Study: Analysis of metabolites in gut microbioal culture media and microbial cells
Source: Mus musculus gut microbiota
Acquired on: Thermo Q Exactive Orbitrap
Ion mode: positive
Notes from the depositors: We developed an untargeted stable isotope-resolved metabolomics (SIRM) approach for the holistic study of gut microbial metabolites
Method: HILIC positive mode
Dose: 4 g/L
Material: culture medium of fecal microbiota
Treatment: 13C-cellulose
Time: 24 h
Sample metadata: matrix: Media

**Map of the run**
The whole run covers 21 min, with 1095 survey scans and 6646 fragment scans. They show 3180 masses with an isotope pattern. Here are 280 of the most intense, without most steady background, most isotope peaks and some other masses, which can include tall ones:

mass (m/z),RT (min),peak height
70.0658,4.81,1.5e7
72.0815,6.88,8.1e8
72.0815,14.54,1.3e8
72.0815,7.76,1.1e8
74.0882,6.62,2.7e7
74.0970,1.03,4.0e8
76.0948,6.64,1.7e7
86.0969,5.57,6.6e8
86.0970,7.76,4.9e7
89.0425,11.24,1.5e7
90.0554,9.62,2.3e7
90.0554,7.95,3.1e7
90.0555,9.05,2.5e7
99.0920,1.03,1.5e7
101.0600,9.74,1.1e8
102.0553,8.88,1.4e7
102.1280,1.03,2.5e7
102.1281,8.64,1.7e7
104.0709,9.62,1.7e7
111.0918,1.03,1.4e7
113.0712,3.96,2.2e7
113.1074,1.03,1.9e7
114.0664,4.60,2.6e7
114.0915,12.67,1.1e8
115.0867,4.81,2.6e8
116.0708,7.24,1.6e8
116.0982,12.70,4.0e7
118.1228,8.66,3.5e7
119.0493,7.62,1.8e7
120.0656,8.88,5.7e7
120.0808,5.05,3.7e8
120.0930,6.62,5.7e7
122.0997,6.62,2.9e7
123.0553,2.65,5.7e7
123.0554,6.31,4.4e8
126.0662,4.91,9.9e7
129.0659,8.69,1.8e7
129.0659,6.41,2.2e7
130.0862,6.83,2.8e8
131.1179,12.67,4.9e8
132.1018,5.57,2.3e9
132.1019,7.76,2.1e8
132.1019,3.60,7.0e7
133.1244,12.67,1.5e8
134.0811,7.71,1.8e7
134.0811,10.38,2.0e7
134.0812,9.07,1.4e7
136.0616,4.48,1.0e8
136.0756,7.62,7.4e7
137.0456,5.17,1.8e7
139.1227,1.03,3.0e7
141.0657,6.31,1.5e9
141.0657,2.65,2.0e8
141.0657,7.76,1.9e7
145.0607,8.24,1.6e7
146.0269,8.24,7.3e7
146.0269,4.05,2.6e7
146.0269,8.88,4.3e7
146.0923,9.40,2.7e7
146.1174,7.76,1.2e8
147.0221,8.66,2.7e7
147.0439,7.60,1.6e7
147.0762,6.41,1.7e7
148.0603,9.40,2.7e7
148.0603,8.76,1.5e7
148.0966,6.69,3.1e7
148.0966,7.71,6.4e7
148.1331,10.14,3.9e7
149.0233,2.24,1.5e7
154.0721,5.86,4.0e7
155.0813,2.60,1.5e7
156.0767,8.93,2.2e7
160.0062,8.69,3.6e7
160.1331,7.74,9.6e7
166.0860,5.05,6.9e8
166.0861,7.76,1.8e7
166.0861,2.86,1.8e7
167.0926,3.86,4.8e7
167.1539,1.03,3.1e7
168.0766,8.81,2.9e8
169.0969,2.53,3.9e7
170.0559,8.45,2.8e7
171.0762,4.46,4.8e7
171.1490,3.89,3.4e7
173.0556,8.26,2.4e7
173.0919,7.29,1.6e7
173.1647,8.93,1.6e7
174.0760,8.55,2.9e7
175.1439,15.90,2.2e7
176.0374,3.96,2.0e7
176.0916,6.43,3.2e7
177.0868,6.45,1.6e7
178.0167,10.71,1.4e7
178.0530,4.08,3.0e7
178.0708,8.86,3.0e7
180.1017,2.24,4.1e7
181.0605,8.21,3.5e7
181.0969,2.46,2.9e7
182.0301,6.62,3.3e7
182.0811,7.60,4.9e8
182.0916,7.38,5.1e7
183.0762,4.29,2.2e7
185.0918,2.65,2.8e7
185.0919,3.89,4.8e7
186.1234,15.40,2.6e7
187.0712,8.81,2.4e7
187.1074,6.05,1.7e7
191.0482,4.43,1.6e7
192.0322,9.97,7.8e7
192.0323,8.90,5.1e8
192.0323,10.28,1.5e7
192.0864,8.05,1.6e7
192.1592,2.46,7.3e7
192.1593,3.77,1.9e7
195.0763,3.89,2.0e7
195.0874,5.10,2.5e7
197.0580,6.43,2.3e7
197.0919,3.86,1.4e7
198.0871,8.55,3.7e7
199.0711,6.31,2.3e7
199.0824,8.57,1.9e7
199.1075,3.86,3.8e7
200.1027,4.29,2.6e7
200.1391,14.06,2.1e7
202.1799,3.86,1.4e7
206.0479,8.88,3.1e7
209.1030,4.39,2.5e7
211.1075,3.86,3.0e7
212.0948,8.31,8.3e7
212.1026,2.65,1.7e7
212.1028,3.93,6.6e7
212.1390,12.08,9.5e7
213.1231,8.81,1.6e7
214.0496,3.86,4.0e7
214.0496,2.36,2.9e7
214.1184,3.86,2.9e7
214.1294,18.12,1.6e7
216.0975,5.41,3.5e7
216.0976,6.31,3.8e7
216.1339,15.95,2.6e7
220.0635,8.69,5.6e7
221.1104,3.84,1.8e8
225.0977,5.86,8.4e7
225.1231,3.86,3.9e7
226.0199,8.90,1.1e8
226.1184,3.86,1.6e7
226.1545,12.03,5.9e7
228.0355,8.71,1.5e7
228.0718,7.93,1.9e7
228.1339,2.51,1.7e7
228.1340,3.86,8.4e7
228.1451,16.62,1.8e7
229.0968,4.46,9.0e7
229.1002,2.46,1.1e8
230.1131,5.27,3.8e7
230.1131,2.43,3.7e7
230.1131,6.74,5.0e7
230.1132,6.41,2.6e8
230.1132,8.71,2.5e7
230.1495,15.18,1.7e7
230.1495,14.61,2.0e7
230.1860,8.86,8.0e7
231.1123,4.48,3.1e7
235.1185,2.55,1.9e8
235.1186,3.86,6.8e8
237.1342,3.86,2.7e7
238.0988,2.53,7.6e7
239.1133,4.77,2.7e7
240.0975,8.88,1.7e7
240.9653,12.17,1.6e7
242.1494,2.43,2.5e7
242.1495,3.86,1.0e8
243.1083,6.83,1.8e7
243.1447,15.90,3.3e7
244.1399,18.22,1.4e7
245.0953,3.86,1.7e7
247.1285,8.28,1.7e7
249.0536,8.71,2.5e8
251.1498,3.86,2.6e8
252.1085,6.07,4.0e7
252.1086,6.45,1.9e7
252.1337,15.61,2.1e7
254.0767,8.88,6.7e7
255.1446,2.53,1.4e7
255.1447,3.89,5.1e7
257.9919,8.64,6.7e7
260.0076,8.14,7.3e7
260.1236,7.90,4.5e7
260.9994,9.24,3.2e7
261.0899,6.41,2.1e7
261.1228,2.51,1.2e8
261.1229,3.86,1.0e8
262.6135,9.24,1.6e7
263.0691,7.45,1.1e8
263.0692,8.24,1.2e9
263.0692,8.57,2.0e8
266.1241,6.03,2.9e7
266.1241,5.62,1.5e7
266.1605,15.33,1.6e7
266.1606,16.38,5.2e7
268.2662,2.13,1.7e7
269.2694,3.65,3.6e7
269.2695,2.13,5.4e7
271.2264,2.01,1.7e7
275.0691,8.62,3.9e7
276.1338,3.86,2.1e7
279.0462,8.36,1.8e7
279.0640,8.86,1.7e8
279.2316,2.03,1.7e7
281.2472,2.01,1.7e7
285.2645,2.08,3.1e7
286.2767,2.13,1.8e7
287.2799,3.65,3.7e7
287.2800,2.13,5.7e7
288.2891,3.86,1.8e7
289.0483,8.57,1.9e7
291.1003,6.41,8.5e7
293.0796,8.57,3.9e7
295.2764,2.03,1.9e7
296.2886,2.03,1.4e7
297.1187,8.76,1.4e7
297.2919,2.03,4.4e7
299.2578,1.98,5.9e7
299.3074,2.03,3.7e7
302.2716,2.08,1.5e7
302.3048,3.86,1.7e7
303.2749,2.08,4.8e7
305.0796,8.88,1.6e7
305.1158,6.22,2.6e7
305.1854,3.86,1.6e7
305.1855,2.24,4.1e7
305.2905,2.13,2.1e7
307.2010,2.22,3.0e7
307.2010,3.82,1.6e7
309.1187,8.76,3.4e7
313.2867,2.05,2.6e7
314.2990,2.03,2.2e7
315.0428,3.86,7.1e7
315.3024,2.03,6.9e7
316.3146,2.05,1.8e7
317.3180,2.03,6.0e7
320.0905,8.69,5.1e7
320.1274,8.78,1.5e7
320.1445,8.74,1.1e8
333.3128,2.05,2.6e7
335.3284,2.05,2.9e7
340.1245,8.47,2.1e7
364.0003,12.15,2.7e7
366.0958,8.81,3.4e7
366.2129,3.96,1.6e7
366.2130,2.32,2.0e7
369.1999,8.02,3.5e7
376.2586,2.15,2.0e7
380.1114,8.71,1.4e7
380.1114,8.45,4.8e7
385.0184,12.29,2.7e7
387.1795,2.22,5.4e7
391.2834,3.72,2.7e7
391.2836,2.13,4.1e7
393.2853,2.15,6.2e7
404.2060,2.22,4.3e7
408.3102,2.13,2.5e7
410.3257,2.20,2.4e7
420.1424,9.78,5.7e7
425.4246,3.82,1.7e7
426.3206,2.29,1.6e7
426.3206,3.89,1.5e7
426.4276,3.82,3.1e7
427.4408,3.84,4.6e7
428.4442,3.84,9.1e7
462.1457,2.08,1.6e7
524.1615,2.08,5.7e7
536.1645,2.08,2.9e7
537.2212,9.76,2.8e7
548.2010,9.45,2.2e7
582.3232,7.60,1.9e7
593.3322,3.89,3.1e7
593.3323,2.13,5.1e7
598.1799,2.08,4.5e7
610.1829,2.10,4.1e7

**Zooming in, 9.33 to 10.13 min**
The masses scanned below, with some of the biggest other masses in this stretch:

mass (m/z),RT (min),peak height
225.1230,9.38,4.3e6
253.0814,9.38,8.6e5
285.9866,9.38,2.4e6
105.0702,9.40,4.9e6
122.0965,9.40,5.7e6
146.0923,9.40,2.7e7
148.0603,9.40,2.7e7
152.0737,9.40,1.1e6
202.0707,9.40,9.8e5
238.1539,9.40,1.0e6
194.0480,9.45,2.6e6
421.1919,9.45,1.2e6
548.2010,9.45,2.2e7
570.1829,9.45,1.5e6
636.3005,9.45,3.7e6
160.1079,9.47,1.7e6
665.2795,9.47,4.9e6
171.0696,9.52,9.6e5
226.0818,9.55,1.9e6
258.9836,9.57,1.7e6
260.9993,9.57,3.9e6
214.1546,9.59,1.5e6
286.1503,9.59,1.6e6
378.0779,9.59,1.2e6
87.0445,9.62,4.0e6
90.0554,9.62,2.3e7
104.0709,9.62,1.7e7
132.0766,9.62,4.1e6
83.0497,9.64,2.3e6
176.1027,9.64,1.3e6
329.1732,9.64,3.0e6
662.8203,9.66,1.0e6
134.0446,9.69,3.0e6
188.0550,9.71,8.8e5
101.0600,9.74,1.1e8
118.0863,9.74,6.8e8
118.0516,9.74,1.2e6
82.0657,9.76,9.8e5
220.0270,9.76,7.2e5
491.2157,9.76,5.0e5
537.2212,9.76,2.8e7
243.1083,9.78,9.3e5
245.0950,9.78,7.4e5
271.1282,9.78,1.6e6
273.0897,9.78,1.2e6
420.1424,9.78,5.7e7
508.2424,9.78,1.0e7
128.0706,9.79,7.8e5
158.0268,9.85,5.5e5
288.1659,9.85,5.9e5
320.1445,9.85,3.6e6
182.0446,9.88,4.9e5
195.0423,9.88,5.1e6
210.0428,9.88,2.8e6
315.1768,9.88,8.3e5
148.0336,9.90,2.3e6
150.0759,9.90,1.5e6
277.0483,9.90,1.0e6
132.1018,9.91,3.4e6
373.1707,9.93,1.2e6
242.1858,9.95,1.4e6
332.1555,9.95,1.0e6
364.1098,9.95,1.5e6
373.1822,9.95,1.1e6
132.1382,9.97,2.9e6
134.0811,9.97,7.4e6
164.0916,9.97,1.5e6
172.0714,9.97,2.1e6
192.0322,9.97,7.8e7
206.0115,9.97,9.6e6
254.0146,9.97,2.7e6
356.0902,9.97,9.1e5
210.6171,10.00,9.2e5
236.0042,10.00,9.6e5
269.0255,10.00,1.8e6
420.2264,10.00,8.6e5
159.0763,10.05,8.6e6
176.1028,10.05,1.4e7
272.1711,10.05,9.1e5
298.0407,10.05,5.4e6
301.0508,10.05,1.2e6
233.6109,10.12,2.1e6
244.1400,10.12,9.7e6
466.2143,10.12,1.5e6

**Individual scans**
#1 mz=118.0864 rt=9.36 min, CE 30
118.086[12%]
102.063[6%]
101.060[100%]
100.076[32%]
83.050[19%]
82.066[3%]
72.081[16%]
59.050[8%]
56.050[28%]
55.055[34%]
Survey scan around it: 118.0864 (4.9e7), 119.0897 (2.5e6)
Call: Formula C5H11NO2, ion [M+H]+. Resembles 5-aminopentanoate (NCCCCC(=O)O) but not peak for peak; possibly an isomer. Ambiguous: 3-Amino-2,2-dimethylpropanoic acid (CC(C)(CN)C(=O)O) fits too. Class: Carboxylic acids and derivatives.
Assigned peaks:
- m/z 55.055 C4H7+ loss of CH5NO2
- m/z 56.050 C3H6N+ loss of C2H6O2
- m/z 59.050 C3H7O+ loss of C2H5NO
- m/z 72.081 C4H10N+ loss of CH2O2
- m/z 82.066 C5H8N+ loss of 2 H2O
- m/z 83.050 C5H7O+ loss of H2O + NH3
- m/z 100.076 C5H10NO+ loss of H2O
- m/z 101.060 C5H9O2+ loss of NH3
- m/z 118.086 C5H12NO2+ (precursor)

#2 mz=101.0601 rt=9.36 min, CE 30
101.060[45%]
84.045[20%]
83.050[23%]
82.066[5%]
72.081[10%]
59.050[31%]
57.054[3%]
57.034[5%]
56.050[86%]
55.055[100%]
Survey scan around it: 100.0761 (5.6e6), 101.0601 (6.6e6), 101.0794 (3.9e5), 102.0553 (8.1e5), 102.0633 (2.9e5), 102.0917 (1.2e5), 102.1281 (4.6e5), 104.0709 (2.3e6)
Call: Comes out with scan 1, and the two masses fit one molecule, C5H11NO2, as [M+H]+ there and [M+H-NH3]+ here. So this ion is probably C5H9O2+.
Assigned peaks:
- m/z 55.055 C4H7+ loss of CH2O2
- m/z 57.034 C3H5O+ loss of C2H4O
- m/z 59.050 C3H7O+ loss of C2H2O
- m/z 83.050 C5H7O+ loss of H2O
- m/z 101.060 C5H9O2+ (precursor)
Ranked candidates for C5H8O2 [M+H]+:
- 0.18 5-valerolactone, O=C1CCCCO1
- 0.05 4-pentenoic acid, C=CCCC(=O)O
- 0.05 Gamma-Valerolactone, CC1CCC(=O)O1
- 0.03 Glutaraldehyde, O=CCCCC=O
- 0.69 other

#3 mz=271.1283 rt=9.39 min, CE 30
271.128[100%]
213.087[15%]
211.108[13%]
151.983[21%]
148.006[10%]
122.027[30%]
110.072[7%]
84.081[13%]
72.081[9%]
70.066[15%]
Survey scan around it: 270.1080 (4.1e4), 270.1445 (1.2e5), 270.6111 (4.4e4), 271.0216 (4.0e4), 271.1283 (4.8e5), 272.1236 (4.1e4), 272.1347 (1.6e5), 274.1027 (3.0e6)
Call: Losses from the precursor: C2H4O2 to 211.108. Small ions: 84.081 C5H10N+, 72.081 C4H10N+, 70.066 C4H8N+.

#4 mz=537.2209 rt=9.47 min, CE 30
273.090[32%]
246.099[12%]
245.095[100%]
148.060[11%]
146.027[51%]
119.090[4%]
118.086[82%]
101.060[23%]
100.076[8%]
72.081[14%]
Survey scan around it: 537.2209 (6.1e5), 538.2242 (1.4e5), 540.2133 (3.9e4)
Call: Small ions: 118.086 C5H12NO2+, 101.060 C5H9O2+, 100.076 C5H10NO+, 72.081 C4H10N+.

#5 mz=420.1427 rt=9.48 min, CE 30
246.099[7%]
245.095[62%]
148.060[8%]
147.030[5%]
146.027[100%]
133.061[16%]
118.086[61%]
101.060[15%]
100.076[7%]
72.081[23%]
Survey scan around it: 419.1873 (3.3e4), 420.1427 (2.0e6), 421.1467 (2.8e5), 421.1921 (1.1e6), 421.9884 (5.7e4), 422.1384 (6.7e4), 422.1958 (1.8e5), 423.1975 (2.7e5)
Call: Likely formula C16H25N3O8S ([M+H]+, ion C16H26N3O8S+). (p = 0.90).
Assigned peaks:
- m/z 72.081 C4H10N+
- m/z 100.076 C5H10NO+
- m/z 101.060 C5H9O2+
- m/z 118.086 C5H12NO2+
- m/z 133.061 C4H9N2O3+
- m/z 146.027 C5H8NO2S+
- m/z 148.060 C5H10NO4+
- m/z 245.095 C10H17N2O3S+

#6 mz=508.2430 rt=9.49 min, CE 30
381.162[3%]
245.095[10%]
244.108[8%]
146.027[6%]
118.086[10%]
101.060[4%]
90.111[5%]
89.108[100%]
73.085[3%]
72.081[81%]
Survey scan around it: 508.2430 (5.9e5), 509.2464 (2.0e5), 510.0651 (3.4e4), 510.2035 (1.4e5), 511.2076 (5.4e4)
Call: Small ions: 118.086 C5H12NO2+, 89.108 C4H13N2+, 72.081 C4H10N+. Formula candidates: C29H35FN3O2S+ 0.46.

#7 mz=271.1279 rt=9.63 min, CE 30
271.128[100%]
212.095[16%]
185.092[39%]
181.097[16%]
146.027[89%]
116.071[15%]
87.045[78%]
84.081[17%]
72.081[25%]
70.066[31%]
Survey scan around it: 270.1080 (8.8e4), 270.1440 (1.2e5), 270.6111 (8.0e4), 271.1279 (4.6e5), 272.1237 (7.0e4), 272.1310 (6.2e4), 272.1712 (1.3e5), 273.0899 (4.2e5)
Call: Small ions: 116.071 C5H10NO2+, 87.045 C4H7O2+, 84.081 C5H10N+, 72.081 C4H10N+, 70.066 C4H8N+.

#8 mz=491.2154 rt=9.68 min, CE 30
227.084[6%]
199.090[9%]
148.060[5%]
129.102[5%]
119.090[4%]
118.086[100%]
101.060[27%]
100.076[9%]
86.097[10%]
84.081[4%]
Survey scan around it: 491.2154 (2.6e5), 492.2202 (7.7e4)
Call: Small ions: 118.086 C5H12NO2+, 101.060 C5H9O2+, 100.076 C5H10NO+, 86.097 C5H12N+. Formula candidates: C26H33F2N2O3S+ 0.40.

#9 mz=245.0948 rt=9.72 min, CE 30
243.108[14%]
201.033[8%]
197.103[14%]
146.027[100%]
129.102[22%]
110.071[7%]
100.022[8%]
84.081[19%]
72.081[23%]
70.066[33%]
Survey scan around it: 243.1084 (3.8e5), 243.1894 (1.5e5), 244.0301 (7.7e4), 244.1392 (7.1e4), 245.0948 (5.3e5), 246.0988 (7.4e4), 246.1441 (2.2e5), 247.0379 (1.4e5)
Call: Small ions: 84.081 C5H10N+, 72.081 C4H10N+, 70.066 C4H8N+. Formula candidates: C10H17N2O3S+ 0.43.

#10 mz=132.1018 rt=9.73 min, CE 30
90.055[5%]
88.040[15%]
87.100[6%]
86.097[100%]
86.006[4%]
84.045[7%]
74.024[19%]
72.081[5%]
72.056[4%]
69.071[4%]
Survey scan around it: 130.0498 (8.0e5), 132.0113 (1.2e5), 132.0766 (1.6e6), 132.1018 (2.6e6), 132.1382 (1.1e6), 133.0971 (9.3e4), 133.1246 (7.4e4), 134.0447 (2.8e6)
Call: Likely formula C6H13NO2 ([M+H]+, ion C6H14NO2+). (p = 0.97).
Assigned peaks:
- m/z 72.081 C4H10N+ loss of C2H4O2
- m/z 74.024 C2H4NO2+ loss of C4H10
- m/z 84.045 C4H6NO+
- m/z 86.097 C5H12N+ loss of CH2O2
- m/z 88.040 C3H6NO2+ loss of C3H8
- m/z 90.055 C3H8NO2+ loss of C3H6
Ranked candidates for C6H13NO2 [M+H]+:
- 0.27 Leucine, CC(C)CC(N)C(=O)O
- 0.06 Isoleucine, CCC(C)C(N)C(=O)O
- 0.67 other

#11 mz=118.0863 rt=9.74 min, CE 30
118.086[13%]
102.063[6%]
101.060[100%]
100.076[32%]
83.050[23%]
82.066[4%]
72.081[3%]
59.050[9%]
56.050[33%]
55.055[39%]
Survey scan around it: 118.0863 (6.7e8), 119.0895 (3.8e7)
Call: Level 3: C5H11NO2 | [M+H]+ | 5-aminopentanoate or isomer | NCCCCC(=O)O Could also be 3-Amino-2,2-dimethylpropanoic acid (CC(C)(CN)C(=O)O). Belongs to Organic acids and derivatives > Carboxylic acids and derivatives.
Assigned peaks:
- m/z 55.055 C4H7+ loss of CH5NO2
- m/z 56.050 C3H6N+ loss of C2H6O2
- m/z 59.050 C3H7O+ loss of C2H5NO
- m/z 72.081 C4H10N+ loss of CH2O2
- m/z 82.066 C5H8N+ loss of 2 H2O
- m/z 83.050 C5H7O+ loss of H2O + NH3
- m/z 100.076 C5H10NO+ loss of H2O
- m/z 101.060 C5H9O2+ loss of NH3
- m/z 118.086 C5H12NO2+ (precursor)

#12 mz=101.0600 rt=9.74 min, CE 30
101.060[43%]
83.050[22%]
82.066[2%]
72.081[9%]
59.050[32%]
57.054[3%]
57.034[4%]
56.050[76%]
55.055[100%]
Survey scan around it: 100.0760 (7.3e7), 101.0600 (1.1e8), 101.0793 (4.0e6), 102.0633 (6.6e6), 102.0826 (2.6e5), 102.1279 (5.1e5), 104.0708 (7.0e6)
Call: This mass peaks at the same time as that of scan 1, and the two masses fit one molecule, C5H11NO2, as [M+H]+ there and [M+H-NH3]+ here. So this ion is probably C5H9O2+.
Assigned peaks:
- m/z 55.055 C4H7+ loss of CH2O2
- m/z 57.034 C3H5O+ loss of C2H4O
- m/z 59.050 C3H7O+ loss of C2H2O
- m/z 83.050 C5H7O+ loss of H2O
- m/z 101.060 C5H9O2+ (precursor)
Ranked candidates for C5H8O2 [M+H]+:
- 0.36 5-valerolactone, O=C1CCCCO1
- 0.05 4-pentenoic acid, C=CCCC(=O)O
- 0.05 Gamma-Valerolactone, CC1CCC(=O)O1
- 0.03 Glutaraldehyde, O=CCCCC=O
- 0.51 other

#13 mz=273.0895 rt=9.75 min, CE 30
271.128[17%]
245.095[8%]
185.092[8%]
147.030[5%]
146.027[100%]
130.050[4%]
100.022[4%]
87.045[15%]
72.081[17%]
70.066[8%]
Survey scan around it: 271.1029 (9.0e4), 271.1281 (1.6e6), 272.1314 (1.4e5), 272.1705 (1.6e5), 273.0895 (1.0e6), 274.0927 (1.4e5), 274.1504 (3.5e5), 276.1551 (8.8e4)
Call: Small ions: 87.045 C4H7O2+, 72.081 C4H10N+, 70.066 C4H8N+. Formula candidates: C11H17N2O4S+ 0.24.

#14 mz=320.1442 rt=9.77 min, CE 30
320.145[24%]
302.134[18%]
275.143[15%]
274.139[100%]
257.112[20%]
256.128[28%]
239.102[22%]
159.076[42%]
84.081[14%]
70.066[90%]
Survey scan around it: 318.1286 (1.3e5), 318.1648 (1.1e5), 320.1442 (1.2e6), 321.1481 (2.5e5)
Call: Likely formula C12H21N3O7 ([M+H]+, ion C12H22N3O7+). (p = 0.96). Likely class: Carboxylic acids and derivatives.
Assigned peaks:
- m/z 70.066 C4H8N+
- m/z 84.081 C5H10N+
- m/z 159.076 C6H11N2O3+
- m/z 239.102 C11H15N2O4+
- m/z 256.128 C11H18N3O4+ loss of CH2O2 + H2O
- m/z 257.112 C11H17N2O5+ loss of CH5NO2
- m/z 274.139 C11H20N3O5+ loss of CH2O2
- m/z 302.134 C12H20N3O6+ loss of H2O
- m/z 320.145 C12H22N3O7+ (precursor)

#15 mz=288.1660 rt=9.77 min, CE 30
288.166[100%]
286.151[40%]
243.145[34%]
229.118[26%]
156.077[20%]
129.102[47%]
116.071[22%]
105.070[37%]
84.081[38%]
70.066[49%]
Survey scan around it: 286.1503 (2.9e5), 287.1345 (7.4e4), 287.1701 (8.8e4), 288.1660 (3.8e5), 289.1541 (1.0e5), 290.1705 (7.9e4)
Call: Losses from the precursor: CH3NO to 243.145. Small ions: 156.077 C6H10N3O2+, 84.081 C5H10N+, 70.066 C4H8N+. Formula candidates: C11H22N5O4+ 0.28.

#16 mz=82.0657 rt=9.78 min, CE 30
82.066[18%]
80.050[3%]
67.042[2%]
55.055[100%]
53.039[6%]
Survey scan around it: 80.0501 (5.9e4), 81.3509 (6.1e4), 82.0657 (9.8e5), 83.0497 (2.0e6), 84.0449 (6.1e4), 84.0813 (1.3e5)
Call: This mass peaks at the same time as that of scan 1, and together they fit one molecule, C5H11NO2, as [M+H]+ there and [M+H-2H2O]+ here. The ion is then C5H8N+.
Assigned peaks:
- m/z 53.039 C4H5+ loss of CH3N
- m/z 55.055 C4H7+ loss of HCN
- m/z 82.066 C5H8N+ (precursor)

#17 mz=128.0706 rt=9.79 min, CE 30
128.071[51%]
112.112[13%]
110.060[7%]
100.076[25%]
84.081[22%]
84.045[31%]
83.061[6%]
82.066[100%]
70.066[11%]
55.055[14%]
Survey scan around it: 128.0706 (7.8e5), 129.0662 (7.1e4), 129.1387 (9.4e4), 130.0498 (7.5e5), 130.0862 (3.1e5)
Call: Ion formula C6H10NO2+; adduct and structure open. (p = 0.97).
Assigned peaks:
- m/z 55.055 C4H7+ loss of C2H3NO2
- m/z 70.066 C4H8N+ loss of C2H2O2
- m/z 82.066 C5H8N+ loss of CH2O2
- m/z 84.045 C4H6NO+ loss of C2H4O
- m/z 84.081 C5H10N+ loss of CO2
- m/z 100.076 C5H10NO+ loss of CO
- m/z 110.060 C6H8NO+ loss of H2O
- m/z 128.071 C6H10NO2+ (precursor)

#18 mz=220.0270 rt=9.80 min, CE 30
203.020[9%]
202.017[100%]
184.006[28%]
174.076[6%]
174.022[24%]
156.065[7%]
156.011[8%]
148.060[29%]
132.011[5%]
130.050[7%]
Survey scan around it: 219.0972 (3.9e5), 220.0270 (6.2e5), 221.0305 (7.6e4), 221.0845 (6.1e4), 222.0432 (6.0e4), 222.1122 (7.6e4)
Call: Ion formula C7H10NO5S+; adduct and structure open. (p = 0.98).
Assigned peaks:
- m/z 130.050 C5H8NO3+ loss of C2H2O2S
- m/z 132.011 C4H6NO2S+ loss of C3H4O3
- m/z 148.060 C5H10NO4+ loss of C2OS
- m/z 156.011 C6H6NO2S+ loss of CH2O2 + H2O
- m/z 156.065 C7H10NO3+ loss of O2S
- m/z 174.022 C6H8NO3S+ loss of CH2O2
- m/z 184.006 C7H6NO3S+ loss of 2 H2O
- m/z 202.017 C7H8NO4S+ loss of H2O
Ranked candidates for C7H9NO5S [M+H]+:
- 0.09 O=C(O)CC1SCC(C(=O)O)NC1=O (in silico)
- 0.04 O=C(O)C=CC(=O)NC(CS)C(=O)O (in silico)
- 0.87 other

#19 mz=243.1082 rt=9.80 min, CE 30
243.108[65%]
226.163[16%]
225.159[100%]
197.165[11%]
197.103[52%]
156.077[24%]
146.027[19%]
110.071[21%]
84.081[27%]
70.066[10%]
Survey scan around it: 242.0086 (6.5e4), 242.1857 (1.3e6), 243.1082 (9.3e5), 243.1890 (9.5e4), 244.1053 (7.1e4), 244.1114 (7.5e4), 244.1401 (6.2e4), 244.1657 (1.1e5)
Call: Losses from the precursor: CH2O2 to 197.103. Small ions: 156.077 C6H10N3O2+, 84.081 C5H10N+.

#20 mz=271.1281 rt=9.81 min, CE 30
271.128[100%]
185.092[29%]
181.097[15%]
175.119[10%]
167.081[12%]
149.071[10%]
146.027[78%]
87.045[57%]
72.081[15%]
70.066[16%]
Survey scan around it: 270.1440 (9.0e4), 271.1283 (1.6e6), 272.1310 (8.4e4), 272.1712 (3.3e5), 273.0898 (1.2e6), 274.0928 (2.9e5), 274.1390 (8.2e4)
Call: Small ions: 87.045 C4H7O2+, 72.081 C4H10N+, 70.066 C4H8N+.

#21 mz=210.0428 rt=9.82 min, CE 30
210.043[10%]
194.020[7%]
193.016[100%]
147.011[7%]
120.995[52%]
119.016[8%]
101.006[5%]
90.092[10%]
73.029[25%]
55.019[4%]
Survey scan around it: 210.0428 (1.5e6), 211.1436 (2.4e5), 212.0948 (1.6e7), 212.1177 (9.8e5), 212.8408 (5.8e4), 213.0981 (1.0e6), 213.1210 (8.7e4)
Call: Ion formula C6H12NO5S+; adduct and structure open. (p = 1.00). Likely class: Carboxylic acids and derivatives.
Assigned peaks:
- m/z 55.019 C3H3O+
- m/z 73.029 C3H5O2+
- m/z 90.092 C4H12NO+
- m/z 101.006 C4H5OS+
- m/z 119.016 C4H7O2S+ loss of C2H5NO3
- m/z 120.995 C3H5O3S+ loss of C3H7NO2
- m/z 147.011 C5H7O3S+ loss of CH5NO2
- m/z 193.016 C6H9O5S+ loss of NH3
- m/z 210.043 C6H12NO5S+ (precursor)

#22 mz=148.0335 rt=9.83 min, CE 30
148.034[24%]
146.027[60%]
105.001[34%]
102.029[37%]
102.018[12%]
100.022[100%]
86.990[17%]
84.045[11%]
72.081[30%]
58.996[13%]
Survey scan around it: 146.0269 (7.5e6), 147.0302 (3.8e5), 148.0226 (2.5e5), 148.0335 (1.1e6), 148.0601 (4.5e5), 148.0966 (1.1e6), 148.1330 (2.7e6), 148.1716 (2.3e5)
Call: Likely formula C5H7NO2S ([M+H]+, ion C5H8NO2S+). (p = 0.82) Likely class: Carboxylic acids and derivatives. The selected precursor is its M+2 isotope peak. The spectrum may be mixed.

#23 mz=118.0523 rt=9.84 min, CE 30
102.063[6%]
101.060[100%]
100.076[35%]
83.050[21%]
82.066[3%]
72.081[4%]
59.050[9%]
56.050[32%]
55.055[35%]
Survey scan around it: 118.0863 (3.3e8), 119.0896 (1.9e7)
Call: Small ions: 59.050 C3H7O+, 56.050 C3H6N+, 55.055 C4H7+. The spectrum may be mixed.

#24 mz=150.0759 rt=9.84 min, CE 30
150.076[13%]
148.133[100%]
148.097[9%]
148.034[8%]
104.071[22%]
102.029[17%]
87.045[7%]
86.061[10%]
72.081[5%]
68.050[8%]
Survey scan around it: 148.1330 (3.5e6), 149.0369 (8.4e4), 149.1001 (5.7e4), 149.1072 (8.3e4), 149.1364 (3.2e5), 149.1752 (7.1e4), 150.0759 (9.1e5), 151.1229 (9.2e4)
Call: Likely formula C5H11NO4 ([M+H]+, ion C5H12NO4+). Much of the strong signal is not assigned to this ion.

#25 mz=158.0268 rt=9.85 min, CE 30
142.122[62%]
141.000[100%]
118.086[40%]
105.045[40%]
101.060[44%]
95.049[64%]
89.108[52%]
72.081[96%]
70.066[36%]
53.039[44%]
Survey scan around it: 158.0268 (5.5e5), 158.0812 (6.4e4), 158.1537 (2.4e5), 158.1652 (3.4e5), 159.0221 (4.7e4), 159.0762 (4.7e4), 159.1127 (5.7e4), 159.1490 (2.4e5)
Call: Tentatively Benzenesulfonamide, NS(=O)(=O)c1ccccc1 (C6H7NO2S, [M+H]+). Much of the strong signal is not assigned to this ion. The spectrum may be mixed.

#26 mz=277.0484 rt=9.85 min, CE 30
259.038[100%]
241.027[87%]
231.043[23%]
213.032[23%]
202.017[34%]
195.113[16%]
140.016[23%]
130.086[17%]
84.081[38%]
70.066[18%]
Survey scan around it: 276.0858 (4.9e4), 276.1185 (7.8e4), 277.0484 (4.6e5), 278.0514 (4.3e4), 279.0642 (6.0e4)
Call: Best ion formula, uncertain: C9H13N2O6S+. (p = 0.80).
Assigned peaks:
- m/z 70.066 C4H8N+
- m/z 84.081 C5H10N+
- m/z 130.086 C6H12NO2+
- m/z 140.016 C6H6NOS+
- m/z 202.017 C7H8NO4S+ loss of C2H5NO2
- m/z 213.032 C8H9N2O3S+ loss of CH2O2 + H2O
- m/z 231.043 C8H11N2O4S+ loss of CH2O2
- m/z 241.027 C9H9N2O4S+ loss of 2 H2O
- m/z 259.038 C9H11N2O5S+ loss of H2O

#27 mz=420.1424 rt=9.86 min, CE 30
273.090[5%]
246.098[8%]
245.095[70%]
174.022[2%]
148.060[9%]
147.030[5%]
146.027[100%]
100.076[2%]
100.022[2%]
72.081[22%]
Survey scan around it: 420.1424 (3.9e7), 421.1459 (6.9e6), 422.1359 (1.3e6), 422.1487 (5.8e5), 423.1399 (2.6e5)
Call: Likely formula C16H25N3O8S ([M+H]+, ion C16H26N3O8S+). (p = 0.94). Likely class: Carboxylic acids and derivatives.
Assigned peaks:
- m/z 72.081 C4H10N+
- m/z 146.027 C5H8NO2S+
- m/z 148.060 C5H10NO4+
- m/z 245.095 C10H17N2O3S+
- m/z 273.090 C11H17N2O4S+

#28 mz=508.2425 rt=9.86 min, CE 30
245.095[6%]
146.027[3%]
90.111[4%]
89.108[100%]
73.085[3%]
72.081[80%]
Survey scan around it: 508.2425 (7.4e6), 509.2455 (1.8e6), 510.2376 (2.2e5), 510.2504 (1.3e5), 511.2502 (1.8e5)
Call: Small ions: 89.108 C4H13N2+, 72.081 C4H10N+.

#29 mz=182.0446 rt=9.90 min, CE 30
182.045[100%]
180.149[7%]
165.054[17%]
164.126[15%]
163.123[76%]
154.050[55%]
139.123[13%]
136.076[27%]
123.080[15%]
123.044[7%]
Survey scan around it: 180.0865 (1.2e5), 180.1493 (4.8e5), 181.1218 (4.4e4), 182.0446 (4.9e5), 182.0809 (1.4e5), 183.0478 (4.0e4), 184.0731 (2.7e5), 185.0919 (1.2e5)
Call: Best ion formula, uncertain: C8H8NO4+. The call may need more than this one scan. Much of the strong signal is not assigned to this ion.

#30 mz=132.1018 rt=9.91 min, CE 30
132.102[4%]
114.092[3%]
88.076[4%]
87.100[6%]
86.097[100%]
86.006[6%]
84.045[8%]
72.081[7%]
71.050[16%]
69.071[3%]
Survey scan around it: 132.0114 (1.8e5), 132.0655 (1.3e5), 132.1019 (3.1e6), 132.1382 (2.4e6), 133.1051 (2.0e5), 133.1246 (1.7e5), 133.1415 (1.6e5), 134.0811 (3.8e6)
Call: [M+H]+ of C6H13NO2; a weak lead is Leucine, CC(C)CC(N)C(=O)O or something close to it. (p = 0.52). Likely class: Carboxylic acids and derivatives.
Assigned peaks:
- m/z 71.050 C4H7O+ loss of C2H7NO
- m/z 72.081 C4H10N+ loss of C2H4O2
- m/z 84.045 C4H6NO+
- m/z 86.097 C5H12N+ loss of CH2O2
- m/z 88.076 C4H10NO+ loss of C2H4O
- m/z 132.102 C6H14NO2+ (precursor)
Ranked candidates for C6H13NO2 [M+H]+:
- 0.26 Leucine, CC(C)CC(N)C(=O)O
- 0.09 Isoleucine, CCC(C)C(N)C(=O)O
- 0.65 other

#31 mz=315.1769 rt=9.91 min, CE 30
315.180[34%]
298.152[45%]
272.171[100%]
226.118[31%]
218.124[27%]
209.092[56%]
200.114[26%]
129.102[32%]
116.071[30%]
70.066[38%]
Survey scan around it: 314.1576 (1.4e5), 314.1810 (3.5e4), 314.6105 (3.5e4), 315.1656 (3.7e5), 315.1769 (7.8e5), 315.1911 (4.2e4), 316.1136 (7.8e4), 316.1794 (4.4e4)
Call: Losses from the precursor: NH3 to 298.152, HNCO to 272.171. Small ions: 70.066 C4H8N+.

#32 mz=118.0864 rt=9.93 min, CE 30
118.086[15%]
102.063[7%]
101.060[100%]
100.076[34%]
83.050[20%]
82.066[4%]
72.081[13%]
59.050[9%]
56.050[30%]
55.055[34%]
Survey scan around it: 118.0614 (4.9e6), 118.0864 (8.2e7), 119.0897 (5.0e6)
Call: Ion formula C5H12NO2+; adduct and structure open. (p = 1.00). Likely class: Fatty Acyls.
Assigned peaks:
- m/z 55.055 C4H7+ loss of CH5NO2
- m/z 56.050 C3H6N+ loss of C2H6O2
- m/z 59.050 C3H7O+ loss of C2H5NO
- m/z 72.081 C4H10N+ loss of CH2O2
- m/z 83.050 C5H7O+ loss of H2O + NH3
- m/z 100.076 C5H10NO+ loss of H2O
- m/z 101.060 C5H9O2+ loss of NH3
- m/z 118.086 C5H12NO2+ (precursor)

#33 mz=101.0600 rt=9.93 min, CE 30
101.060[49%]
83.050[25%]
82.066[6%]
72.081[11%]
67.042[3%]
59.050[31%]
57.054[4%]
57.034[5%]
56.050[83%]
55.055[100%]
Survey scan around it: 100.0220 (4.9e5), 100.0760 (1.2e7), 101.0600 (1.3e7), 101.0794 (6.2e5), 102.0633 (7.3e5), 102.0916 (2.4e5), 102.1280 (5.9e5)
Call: This mass peaks at the same time as that of scan 1, and together they fit one molecule, C5H11NO2, as [M+H]+ there and [M+H-NH3]+ here. The ion is then C5H9O2+.
Assigned peaks:
- m/z 55.055 C4H7+ loss of CH2O2
- m/z 57.034 C3H5O+ loss of C2H4O
- m/z 59.050 C3H7O+ loss of C2H2O
- m/z 83.050 C5H7O+ loss of H2O
- m/z 101.060 C5H9O2+ (precursor)
Ranked candidates for C5H8O2 [M+H]+:
- 0.18 5-valerolactone, O=C1CCCCO1
- 0.05 4-pentenoic acid, C=CCCC(=O)O
- 0.05 Gamma-Valerolactone, CC1CCC(=O)O1
- 0.03 Glutaraldehyde, O=CCCCC=O
- 0.69 other

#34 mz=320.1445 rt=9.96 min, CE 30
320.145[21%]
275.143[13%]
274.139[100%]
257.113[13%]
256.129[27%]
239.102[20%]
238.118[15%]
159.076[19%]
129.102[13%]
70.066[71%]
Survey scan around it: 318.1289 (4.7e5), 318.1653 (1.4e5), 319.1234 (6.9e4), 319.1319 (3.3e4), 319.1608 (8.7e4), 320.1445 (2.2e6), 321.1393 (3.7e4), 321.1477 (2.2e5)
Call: Likely formula C12H21N3O7 ([M+H]+, ion C12H22N3O7+). (p = 0.96). Likely class: Carboxylic acids and derivatives.
Assigned peaks:
- m/z 70.066 C4H8N+
- m/z 129.102 C6H13N2O+
- m/z 159.076 C6H11N2O3+
- m/z 238.118 C11H16N3O3+
- m/z 239.102 C11H15N2O4+
- m/z 256.129 C11H18N3O4+ loss of CH2O2 + H2O
- m/z 257.113 C11H17N2O5+ loss of CH5NO2
- m/z 274.139 C11H20N3O5+ loss of CH2O2
- m/z 320.145 C12H22N3O7+ (precursor)

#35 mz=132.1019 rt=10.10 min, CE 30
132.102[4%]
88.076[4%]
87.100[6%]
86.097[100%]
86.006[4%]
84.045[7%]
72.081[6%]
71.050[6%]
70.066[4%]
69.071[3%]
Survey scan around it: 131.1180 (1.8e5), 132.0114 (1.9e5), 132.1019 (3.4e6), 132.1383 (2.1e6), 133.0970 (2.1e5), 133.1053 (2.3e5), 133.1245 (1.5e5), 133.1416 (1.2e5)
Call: Likely formula C6H13NO2 ([M+H]+, ion C6H14NO2+). (p = 0.94). Likely class: Carboxylic acids and derivatives.
Assigned peaks:
- m/z 71.050 C4H7O+ loss of C2H7NO
- m/z 72.081 C4H10N+ loss of C2H4O2
- m/z 84.045 C4H6NO+
- m/z 86.097 C5H12N+ loss of CH2O2
- m/z 132.102 C6H14NO2+ (precursor)
Ranked candidates for C6H13NO2 [M+H]+:
- 0.31 Leucine, CC(C)CC(N)C(=O)O
- 0.05 Isoleucine, CCC(C)C(N)C(=O)O
- 0.64 other

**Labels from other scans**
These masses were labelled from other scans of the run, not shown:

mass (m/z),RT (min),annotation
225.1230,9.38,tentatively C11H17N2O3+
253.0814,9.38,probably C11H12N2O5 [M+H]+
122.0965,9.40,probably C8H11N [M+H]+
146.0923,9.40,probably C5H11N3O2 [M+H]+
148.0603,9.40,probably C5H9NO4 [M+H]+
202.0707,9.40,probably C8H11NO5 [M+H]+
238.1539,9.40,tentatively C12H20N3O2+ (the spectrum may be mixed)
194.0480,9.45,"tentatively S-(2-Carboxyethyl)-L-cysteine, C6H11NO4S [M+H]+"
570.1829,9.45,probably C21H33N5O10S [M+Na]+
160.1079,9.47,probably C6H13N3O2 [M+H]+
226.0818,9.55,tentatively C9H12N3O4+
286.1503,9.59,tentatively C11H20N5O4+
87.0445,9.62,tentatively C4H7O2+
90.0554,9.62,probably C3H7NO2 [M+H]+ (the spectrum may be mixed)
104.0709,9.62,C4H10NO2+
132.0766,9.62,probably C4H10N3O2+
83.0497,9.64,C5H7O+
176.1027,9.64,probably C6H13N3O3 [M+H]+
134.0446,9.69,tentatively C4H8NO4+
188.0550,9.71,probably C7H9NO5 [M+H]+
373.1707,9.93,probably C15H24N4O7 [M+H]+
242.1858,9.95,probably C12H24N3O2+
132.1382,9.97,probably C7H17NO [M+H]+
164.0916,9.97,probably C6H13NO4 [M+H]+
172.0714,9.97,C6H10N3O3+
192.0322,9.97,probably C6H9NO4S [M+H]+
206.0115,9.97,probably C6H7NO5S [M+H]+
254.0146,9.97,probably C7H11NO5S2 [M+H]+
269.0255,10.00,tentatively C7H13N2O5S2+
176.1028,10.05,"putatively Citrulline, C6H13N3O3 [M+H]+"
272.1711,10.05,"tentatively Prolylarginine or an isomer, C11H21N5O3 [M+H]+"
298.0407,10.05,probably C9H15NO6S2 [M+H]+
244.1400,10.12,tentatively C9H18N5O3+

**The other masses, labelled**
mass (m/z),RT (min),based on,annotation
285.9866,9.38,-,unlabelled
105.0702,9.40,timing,probably [M+H-NH3]+ of the molecule that gives 122.0965 (C8H11N)
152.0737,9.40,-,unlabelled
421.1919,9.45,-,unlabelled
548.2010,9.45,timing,probably [M+H]+ of the molecule that gives 570.1829 (C21H33N5O10S)
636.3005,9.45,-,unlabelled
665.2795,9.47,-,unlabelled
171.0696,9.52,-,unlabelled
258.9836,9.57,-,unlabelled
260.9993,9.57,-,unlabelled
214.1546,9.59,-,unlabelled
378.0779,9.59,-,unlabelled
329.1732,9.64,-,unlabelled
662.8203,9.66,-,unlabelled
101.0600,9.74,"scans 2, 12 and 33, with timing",probably [M+H-NH3]+ of the molecule that gives 118.0863 (tentatively 5-aminopentanoate or an isomer)
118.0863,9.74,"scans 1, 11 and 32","tentatively 5-aminopentanoate or an isomer, C5H11NO2 [M+H]+"
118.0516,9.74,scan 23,unlabelled
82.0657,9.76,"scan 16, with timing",probably [M+H-2H2O]+ of the molecule that gives 118.0863 (tentatively 5-aminopentanoate or an isomer)
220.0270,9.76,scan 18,C7H10NO5S+
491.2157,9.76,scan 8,unlabelled
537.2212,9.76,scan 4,unlabelled
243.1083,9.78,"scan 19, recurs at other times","unlabelled (perhaps background, or a peak's tail)"
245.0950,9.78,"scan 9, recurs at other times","unlabelled (perhaps background, or a peak's tail)"
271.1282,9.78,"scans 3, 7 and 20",unlabelled
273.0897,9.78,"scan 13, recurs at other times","unlabelled (perhaps background, or a peak's tail)"
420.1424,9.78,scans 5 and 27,probably C16H25N3O8S [M+H]+
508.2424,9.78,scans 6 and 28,unlabelled
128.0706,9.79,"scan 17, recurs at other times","C6H10NO2+ (perhaps background, or a peak's tail)"
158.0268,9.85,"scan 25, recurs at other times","tentatively Benzenesulfonamide, C6H7NO2S [M+H]+ (the spectrum may be mixed) (perhaps background, or a peak's tail)"
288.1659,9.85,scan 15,unlabelled
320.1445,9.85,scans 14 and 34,probably C12H21N3O7 [M+H]+
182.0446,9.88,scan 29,tentatively C8H8NO4+ (the spectrum may be mixed)
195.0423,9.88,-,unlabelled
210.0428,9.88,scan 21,C6H12NO5S+
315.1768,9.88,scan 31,unlabelled
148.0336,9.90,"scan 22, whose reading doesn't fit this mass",unlabelled
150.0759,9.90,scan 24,probably C5H11NO4 [M+H]+ (the spectrum may be mixed)
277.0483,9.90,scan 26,tentatively C9H13N2O6S+
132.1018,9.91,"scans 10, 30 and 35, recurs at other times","tentatively Leucine or an isomer, C6H13NO2 [M+H]+ (perhaps background, or a peak's tail)"
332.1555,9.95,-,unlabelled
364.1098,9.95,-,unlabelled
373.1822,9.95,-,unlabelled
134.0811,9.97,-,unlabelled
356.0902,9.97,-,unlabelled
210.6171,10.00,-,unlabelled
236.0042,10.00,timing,probably [M+H-H2O]+ of the molecule that gives 254.0146 (C7H11NO5S2)
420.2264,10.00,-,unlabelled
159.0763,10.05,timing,probably [M+H-NH3]+ of the molecule that gives 176.1028 (putatively Citrulline)
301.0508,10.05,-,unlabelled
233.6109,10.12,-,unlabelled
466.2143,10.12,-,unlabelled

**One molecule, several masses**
- At 9.40 min, 2 masses probably come from one molecule, C8H11N: 122.0965 [M+H]+ and 105.0702 [M+H-NH3]+.
- At 9.45 min, 2 masses probably come from one molecule, C21H33N5O10S: 570.1829 [M+Na]+ and 548.2010 [M+H]+.
- At 9.74 min, 3 masses probably come from one molecule, tentatively 5-aminopentanoate or an isomer (C5H11NO2): 118.0863 [M+H]+, 82.0657 [M+H-2H2O]+ and 101.0600 [M+H-NH3]+.
- At 9.97 min, 2 masses probably come from one molecule, C7H11NO5S2: 254.0146 [M+H]+ and 236.0042 [M+H-H2O]+.
- At 10.05 min, 2 masses probably come from one molecule, putatively Citrulline (C6H13N3O3): 176.1028 [M+H]+ and 159.0763 [M+H-NH3]+.